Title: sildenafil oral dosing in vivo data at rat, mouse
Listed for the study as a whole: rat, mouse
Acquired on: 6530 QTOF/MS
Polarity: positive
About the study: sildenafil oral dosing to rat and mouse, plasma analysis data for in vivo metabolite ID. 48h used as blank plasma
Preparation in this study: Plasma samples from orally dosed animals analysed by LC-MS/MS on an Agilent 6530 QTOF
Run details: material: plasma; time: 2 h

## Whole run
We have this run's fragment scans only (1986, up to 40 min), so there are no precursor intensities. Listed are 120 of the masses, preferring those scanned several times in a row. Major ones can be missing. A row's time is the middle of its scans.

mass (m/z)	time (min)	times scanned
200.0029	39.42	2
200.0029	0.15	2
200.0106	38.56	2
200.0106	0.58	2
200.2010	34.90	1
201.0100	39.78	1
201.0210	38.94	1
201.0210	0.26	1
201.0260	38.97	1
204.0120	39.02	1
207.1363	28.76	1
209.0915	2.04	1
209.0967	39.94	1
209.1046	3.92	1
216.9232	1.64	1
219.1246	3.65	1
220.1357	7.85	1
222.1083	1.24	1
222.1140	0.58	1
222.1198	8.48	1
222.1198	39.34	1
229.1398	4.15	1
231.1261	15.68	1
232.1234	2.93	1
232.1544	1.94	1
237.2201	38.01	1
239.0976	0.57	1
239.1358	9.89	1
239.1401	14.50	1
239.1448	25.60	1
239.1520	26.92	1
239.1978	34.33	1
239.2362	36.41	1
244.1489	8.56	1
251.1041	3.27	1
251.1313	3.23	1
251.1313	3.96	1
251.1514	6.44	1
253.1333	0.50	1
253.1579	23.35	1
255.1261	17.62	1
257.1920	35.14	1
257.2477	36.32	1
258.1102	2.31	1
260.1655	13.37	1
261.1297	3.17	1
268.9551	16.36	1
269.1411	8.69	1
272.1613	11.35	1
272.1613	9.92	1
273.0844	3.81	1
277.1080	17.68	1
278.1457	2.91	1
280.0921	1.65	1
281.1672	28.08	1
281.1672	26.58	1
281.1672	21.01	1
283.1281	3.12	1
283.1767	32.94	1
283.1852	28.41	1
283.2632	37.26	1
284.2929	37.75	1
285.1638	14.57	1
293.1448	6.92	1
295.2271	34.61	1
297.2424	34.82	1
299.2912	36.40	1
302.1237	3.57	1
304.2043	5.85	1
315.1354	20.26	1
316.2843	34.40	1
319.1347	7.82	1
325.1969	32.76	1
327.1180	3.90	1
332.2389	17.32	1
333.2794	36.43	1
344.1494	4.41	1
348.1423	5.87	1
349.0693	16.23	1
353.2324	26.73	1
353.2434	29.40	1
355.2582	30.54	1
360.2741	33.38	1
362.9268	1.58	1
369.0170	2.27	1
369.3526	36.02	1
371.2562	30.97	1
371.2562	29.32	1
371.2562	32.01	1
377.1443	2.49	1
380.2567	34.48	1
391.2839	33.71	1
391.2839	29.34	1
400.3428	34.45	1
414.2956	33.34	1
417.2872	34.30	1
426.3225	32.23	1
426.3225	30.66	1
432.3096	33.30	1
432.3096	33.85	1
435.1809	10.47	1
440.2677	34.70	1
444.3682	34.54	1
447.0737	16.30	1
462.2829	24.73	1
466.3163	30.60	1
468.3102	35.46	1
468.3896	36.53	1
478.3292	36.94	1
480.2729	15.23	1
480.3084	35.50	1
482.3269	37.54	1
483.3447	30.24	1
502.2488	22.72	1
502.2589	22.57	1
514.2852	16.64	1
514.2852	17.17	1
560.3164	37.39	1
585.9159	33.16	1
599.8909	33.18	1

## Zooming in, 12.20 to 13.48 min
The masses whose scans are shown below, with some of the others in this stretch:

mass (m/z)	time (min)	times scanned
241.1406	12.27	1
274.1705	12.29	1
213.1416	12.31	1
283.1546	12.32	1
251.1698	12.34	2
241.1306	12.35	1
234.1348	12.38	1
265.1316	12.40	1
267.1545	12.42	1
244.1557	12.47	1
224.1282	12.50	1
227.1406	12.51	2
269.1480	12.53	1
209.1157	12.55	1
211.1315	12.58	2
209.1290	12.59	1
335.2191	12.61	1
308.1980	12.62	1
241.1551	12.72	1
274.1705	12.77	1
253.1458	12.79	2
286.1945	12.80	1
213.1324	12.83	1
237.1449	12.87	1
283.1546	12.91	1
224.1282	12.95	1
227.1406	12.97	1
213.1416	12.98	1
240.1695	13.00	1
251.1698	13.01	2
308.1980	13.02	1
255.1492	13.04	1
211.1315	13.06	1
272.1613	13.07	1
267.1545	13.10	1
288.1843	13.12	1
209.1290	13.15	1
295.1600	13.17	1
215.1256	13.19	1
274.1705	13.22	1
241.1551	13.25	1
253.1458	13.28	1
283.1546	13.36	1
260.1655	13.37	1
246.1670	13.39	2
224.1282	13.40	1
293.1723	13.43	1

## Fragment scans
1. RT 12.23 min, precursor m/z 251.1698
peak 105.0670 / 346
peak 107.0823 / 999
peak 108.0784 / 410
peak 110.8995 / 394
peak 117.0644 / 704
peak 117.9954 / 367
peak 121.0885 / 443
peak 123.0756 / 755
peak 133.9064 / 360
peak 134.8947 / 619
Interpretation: Formula: undetermined. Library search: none.

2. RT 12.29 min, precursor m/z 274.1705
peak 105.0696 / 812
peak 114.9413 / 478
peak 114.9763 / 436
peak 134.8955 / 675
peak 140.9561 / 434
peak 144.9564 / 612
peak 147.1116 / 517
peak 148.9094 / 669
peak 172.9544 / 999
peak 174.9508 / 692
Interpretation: Formula: undetermined. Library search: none.

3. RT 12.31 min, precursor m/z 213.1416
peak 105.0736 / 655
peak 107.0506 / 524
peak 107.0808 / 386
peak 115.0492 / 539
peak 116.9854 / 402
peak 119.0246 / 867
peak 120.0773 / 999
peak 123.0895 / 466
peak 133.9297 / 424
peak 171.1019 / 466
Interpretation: Formula: undetermined. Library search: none.

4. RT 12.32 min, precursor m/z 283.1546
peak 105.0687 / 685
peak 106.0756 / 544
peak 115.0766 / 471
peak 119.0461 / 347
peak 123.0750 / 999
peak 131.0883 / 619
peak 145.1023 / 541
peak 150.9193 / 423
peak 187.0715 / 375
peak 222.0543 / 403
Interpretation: Best ion formula, uncertain: C15H23O5+. A better scan would help confirm this. Some main peaks are unassigned, so the spectrum may be mixed.

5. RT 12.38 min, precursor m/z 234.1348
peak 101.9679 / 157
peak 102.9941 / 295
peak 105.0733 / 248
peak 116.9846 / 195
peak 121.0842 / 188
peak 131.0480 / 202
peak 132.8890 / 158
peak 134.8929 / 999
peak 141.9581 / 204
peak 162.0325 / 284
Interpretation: Formula: undetermined. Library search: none.

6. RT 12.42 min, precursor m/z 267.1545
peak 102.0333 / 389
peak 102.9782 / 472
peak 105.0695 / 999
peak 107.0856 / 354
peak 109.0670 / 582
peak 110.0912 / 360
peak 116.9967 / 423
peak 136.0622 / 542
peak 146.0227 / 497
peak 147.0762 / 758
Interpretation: Small ions: 147.0762 C5H11N2O3+, 107.0856 C8H11+. Formula: undetermined. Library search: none.

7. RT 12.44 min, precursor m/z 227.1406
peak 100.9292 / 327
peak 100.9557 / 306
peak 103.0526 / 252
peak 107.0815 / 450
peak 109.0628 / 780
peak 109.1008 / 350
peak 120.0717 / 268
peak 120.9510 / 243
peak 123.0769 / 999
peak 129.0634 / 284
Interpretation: Small ions: 109.1008 C8H13+, 107.0815 C3H11N2O2+. Formula: undetermined. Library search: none.

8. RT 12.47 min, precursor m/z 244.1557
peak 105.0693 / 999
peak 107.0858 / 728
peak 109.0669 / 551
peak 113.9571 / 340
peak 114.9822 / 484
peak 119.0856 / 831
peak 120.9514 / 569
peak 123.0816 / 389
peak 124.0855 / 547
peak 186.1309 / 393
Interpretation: Small ions: 107.0858 C8H11+. Formula: undetermined. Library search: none.

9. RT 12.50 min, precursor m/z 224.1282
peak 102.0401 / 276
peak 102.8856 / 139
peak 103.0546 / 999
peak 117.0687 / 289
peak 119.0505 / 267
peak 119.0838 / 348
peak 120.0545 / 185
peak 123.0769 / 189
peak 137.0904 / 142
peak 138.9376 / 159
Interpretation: Best ion formula, uncertain: C12H18NO3+. Some main peaks are unassigned, so the spectrum may be mixed.

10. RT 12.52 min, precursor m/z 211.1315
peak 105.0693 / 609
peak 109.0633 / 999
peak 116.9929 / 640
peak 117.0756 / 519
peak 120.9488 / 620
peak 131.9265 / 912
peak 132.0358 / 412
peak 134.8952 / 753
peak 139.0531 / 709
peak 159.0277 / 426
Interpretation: Formula: undetermined. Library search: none.

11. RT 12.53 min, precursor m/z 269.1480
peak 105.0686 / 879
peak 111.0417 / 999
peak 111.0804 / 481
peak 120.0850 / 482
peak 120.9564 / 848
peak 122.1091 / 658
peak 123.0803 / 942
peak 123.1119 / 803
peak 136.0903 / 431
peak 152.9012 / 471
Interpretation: Small ions: 111.0804 C7H11O+. Formula: undetermined. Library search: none.

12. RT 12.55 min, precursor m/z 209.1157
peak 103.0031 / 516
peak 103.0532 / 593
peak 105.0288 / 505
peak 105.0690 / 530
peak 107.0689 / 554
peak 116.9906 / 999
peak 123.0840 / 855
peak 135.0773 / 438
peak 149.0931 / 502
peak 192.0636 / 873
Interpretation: Formula: undetermined. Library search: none.

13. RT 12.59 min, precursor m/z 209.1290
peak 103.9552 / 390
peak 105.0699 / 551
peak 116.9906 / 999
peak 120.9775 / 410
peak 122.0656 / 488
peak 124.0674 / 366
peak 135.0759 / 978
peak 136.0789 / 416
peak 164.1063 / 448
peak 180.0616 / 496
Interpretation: Best ion formula, uncertain: C11H17N2O2+. A better scan would help confirm this. Some main peaks are unassigned, so the spectrum may be mixed.

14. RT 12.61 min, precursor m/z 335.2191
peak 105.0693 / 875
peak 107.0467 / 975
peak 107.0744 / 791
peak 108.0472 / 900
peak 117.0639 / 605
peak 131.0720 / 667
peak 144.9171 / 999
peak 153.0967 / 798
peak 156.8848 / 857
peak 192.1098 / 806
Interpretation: Formula: undetermined. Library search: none.

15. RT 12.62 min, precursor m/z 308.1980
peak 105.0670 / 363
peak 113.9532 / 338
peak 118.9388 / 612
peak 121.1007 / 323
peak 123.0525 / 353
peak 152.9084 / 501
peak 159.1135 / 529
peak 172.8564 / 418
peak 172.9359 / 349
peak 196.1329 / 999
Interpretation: Formula: undetermined. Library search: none.

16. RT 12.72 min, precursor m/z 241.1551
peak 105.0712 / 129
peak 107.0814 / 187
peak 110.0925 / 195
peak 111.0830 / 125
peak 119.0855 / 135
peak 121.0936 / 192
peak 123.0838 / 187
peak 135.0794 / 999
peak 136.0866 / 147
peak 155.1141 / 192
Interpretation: Best ion formula, uncertain: C12H21N2O3+. A better scan would help confirm this.

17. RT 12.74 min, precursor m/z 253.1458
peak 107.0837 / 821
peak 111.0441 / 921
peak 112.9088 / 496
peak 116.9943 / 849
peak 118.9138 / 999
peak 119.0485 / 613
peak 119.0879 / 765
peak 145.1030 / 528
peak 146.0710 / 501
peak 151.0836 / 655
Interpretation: Small ions: 146.0710 C8H8N3+. Formula: undetermined. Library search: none.

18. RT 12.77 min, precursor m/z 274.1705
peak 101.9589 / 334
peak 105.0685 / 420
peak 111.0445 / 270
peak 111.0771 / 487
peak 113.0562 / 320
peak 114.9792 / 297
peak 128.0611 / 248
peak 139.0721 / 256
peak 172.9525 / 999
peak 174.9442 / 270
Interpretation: Formula: undetermined. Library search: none.

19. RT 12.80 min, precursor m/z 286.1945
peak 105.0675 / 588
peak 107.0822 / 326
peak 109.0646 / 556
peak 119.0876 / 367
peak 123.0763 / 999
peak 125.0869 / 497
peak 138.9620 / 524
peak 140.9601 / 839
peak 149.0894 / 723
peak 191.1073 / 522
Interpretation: Small ions: 109.0646 C7H9O+. Formula: undetermined. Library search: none.

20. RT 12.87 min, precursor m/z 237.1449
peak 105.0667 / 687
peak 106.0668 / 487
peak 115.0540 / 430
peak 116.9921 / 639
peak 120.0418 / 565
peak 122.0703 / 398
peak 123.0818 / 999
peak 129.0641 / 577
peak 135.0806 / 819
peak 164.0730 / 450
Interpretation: Formula: undetermined. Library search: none.

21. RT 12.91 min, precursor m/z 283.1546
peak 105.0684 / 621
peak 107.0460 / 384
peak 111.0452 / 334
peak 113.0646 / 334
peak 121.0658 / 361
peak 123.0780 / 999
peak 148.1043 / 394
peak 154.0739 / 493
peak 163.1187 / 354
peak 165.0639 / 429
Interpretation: Best ion formula, uncertain: C15H23O5+. A better scan would help confirm this. Some main peaks are unassigned, so the spectrum may be mixed.

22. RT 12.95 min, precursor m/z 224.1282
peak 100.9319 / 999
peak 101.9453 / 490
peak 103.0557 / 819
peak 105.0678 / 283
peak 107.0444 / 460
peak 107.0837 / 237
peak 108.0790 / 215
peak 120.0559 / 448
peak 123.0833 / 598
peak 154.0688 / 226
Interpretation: Best ion formula, uncertain: C12H18NO3+. Some main peaks are unassigned, so the spectrum may be mixed.

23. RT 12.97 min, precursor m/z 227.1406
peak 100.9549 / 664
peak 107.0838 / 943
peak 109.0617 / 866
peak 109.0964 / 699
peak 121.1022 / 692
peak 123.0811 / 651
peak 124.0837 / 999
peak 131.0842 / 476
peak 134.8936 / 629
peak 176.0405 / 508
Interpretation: Formula: undetermined. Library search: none.

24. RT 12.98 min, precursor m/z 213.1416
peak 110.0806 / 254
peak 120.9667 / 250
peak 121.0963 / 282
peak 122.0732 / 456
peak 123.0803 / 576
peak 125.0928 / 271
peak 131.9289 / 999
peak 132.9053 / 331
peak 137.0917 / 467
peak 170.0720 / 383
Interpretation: Formula: undetermined. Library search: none.

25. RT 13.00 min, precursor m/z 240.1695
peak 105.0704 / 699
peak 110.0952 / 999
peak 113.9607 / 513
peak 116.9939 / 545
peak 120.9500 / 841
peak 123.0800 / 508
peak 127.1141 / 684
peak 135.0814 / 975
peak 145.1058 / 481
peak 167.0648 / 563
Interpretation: Small ions: 105.0704 C8H9+. Formula: undetermined. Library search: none.

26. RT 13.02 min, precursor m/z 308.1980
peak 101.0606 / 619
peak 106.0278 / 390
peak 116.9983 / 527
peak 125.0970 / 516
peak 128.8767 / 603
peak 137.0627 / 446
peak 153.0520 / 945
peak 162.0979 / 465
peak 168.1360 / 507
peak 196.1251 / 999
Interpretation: Best ion formula, uncertain: C16H26N3O3+. A better scan would help confirm this. Some main peaks are unassigned, so the spectrum may be mixed.

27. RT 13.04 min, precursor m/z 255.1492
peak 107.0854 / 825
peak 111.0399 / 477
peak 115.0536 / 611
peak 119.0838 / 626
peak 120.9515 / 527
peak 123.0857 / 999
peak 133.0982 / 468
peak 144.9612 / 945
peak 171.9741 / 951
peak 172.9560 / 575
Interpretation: Small ions: 107.0854 C8H11+. Formula: undetermined. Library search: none.

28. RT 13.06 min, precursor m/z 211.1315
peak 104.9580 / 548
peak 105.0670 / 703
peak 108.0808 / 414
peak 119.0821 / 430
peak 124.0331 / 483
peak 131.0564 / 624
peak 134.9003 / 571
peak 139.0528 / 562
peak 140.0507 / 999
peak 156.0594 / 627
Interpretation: Formula: undetermined. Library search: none.

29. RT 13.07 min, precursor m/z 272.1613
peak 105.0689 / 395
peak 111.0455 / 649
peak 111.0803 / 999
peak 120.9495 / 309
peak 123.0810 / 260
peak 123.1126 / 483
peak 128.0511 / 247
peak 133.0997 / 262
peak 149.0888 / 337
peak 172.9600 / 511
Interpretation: Small ions: 111.0803 C7H11O+. Formula: undetermined. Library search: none.

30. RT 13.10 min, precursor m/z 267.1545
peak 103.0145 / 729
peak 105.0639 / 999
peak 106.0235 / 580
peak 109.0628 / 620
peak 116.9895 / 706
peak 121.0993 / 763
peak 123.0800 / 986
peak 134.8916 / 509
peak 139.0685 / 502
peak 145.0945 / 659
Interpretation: Formula: undetermined. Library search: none.

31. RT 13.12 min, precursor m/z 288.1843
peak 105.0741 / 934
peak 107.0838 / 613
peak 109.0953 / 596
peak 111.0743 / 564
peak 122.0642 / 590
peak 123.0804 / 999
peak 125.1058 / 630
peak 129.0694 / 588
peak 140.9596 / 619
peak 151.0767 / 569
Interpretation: Formula: undetermined. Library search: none.

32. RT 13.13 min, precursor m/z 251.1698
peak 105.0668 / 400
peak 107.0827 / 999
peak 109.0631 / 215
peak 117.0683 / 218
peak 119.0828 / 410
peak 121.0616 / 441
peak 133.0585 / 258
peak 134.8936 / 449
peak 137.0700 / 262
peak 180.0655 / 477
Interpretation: Formula: undetermined. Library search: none.

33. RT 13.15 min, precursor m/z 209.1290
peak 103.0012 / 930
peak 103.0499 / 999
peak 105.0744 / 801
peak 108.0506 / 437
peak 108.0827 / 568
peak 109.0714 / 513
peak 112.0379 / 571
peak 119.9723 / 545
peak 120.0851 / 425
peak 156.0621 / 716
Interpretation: Best ion formula, uncertain: C11H17N2O2+. A better scan would help confirm this. Some main peaks are unassigned, so the spectrum may be mixed.

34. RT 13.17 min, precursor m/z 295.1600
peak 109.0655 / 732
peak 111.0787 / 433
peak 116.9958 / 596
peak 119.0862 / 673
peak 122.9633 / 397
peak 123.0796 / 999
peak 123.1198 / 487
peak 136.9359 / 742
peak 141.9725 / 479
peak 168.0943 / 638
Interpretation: Formula: undetermined. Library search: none.

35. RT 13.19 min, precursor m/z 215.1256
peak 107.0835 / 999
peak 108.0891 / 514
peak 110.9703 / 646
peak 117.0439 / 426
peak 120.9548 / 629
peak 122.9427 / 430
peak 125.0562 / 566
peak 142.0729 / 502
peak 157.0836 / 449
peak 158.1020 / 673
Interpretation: Formula: undetermined. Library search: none.

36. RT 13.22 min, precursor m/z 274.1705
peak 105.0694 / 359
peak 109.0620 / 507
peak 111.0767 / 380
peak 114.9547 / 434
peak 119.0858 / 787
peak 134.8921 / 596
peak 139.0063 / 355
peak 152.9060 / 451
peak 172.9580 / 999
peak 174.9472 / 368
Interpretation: Formula: undetermined. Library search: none.

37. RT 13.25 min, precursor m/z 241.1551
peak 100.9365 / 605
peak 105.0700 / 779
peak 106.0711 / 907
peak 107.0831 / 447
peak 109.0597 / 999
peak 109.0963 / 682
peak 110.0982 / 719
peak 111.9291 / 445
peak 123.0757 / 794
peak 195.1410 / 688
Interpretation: Small ions: 105.0700 C8H9+. Formula: undetermined. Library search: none.

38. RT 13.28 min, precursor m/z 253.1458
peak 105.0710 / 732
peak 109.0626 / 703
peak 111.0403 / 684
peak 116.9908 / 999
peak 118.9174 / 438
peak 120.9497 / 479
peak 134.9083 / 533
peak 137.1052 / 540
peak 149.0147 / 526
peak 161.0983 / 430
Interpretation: Formula: undetermined. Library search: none.

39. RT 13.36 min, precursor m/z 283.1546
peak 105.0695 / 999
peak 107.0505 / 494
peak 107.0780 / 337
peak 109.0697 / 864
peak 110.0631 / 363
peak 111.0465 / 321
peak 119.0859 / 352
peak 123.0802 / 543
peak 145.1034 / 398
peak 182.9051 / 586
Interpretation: Best ion formula, uncertain: C15H23O5+. A better scan would help confirm this. Some main peaks are unassigned, so the spectrum may be mixed.

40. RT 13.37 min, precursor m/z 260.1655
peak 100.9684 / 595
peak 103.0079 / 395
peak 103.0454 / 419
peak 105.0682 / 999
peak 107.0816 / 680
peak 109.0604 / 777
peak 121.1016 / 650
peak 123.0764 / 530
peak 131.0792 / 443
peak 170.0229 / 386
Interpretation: Small ions: 121.1016 C9H13+. Formula: undetermined. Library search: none.

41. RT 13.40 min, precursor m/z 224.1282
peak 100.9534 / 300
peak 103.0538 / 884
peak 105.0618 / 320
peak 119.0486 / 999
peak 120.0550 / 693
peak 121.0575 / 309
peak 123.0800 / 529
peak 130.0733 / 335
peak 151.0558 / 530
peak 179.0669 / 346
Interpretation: Best ion formula, uncertain: C12H18NO3+. Some main peaks are unassigned, so the spectrum may be mixed.

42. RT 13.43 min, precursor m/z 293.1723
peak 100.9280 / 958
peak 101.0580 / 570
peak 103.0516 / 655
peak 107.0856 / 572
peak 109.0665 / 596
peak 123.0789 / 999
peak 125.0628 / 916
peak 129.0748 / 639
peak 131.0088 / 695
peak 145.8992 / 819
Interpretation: Small ions: 107.0856 C8H11+. Formula: undetermined. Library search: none.

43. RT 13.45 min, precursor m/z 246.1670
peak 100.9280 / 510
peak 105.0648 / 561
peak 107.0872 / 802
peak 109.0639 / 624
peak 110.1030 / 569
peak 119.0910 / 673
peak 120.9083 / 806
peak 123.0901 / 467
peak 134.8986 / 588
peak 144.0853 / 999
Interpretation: Formula: undetermined. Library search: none.

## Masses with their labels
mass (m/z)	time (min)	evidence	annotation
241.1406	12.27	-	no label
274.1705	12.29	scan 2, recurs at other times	no label (perhaps background, or a peak's tail)
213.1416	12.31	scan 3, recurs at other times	no label (perhaps background, or a peak's tail)
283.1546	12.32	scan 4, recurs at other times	tentatively C15H23O5+ (the spectrum may be mixed) (perhaps background, or a peak's tail)
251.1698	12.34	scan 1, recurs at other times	no label (perhaps background, or a peak's tail)
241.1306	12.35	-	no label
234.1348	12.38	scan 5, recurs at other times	no label (perhaps background, or a peak's tail)
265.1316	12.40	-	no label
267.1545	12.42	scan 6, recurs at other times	no label (perhaps background, or a peak's tail)
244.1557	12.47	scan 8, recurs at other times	no label (perhaps background, or a peak's tail)
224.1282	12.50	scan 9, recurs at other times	tentatively C12H18NO3+ (the spectrum may be mixed) (perhaps background, or a peak's tail)
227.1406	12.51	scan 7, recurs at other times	no label (perhaps background, or a peak's tail)
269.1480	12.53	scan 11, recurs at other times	no label (perhaps background, or a peak's tail)
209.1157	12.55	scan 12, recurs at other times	no label (perhaps background, or a peak's tail)
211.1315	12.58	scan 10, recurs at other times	no label (perhaps background, or a peak's tail)
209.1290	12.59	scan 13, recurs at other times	tentatively C11H17N2O2+ (the spectrum may be mixed) (perhaps background, or a peak's tail)
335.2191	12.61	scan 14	no label
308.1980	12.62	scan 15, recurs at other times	no label (perhaps background, or a peak's tail)
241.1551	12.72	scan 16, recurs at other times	tentatively C12H21N2O3+ (perhaps background, or a peak's tail)
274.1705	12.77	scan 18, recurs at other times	no label (perhaps background, or a peak's tail)
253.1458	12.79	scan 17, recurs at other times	no label (perhaps background, or a peak's tail)
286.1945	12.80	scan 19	no label
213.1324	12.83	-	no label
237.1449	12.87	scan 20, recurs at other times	no label (perhaps background, or a peak's tail)
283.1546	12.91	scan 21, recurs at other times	tentatively C15H23O5+ (the spectrum may be mixed) (perhaps background, or a peak's tail)
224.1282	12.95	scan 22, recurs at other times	tentatively C12H18NO3+ (the spectrum may be mixed) (perhaps background, or a peak's tail)
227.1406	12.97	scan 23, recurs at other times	no label (perhaps background, or a peak's tail)
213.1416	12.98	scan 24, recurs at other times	no label (perhaps background, or a peak's tail)
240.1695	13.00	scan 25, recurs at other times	no label (perhaps background, or a peak's tail)
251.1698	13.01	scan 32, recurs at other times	no label (perhaps background, or a peak's tail)
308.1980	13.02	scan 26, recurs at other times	tentatively C16H26N3O3+ (the spectrum may be mixed) (perhaps background, or a peak's tail)
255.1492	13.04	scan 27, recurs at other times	no label (perhaps background, or a peak's tail)
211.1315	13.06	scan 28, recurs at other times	no label (perhaps background, or a peak's tail)
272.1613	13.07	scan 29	no label
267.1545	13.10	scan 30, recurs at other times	no label (perhaps background, or a peak's tail)
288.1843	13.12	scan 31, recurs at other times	no label (perhaps background, or a peak's tail)
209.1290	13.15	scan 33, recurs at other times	tentatively C11H17N2O2+ (the spectrum may be mixed) (perhaps background, or a peak's tail)
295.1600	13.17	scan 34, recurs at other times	no label (perhaps background, or a peak's tail)
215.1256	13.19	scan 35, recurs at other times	no label (perhaps background, or a peak's tail)
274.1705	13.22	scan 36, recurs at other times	no label (perhaps background, or a peak's tail)
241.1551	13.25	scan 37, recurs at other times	no label (perhaps background, or a peak's tail)
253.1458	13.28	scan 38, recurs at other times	no label (perhaps background, or a peak's tail)
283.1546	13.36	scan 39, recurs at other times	tentatively C15H23O5+ (the spectrum may be mixed) (perhaps background, or a peak's tail)
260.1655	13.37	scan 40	no label
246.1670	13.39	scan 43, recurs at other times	no label (perhaps background, or a peak's tail)
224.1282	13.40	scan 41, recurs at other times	tentatively C12H18NO3+ (the spectrum may be mixed) (perhaps background, or a peak's tail)
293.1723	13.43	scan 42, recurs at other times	no label (perhaps background, or a peak's tail)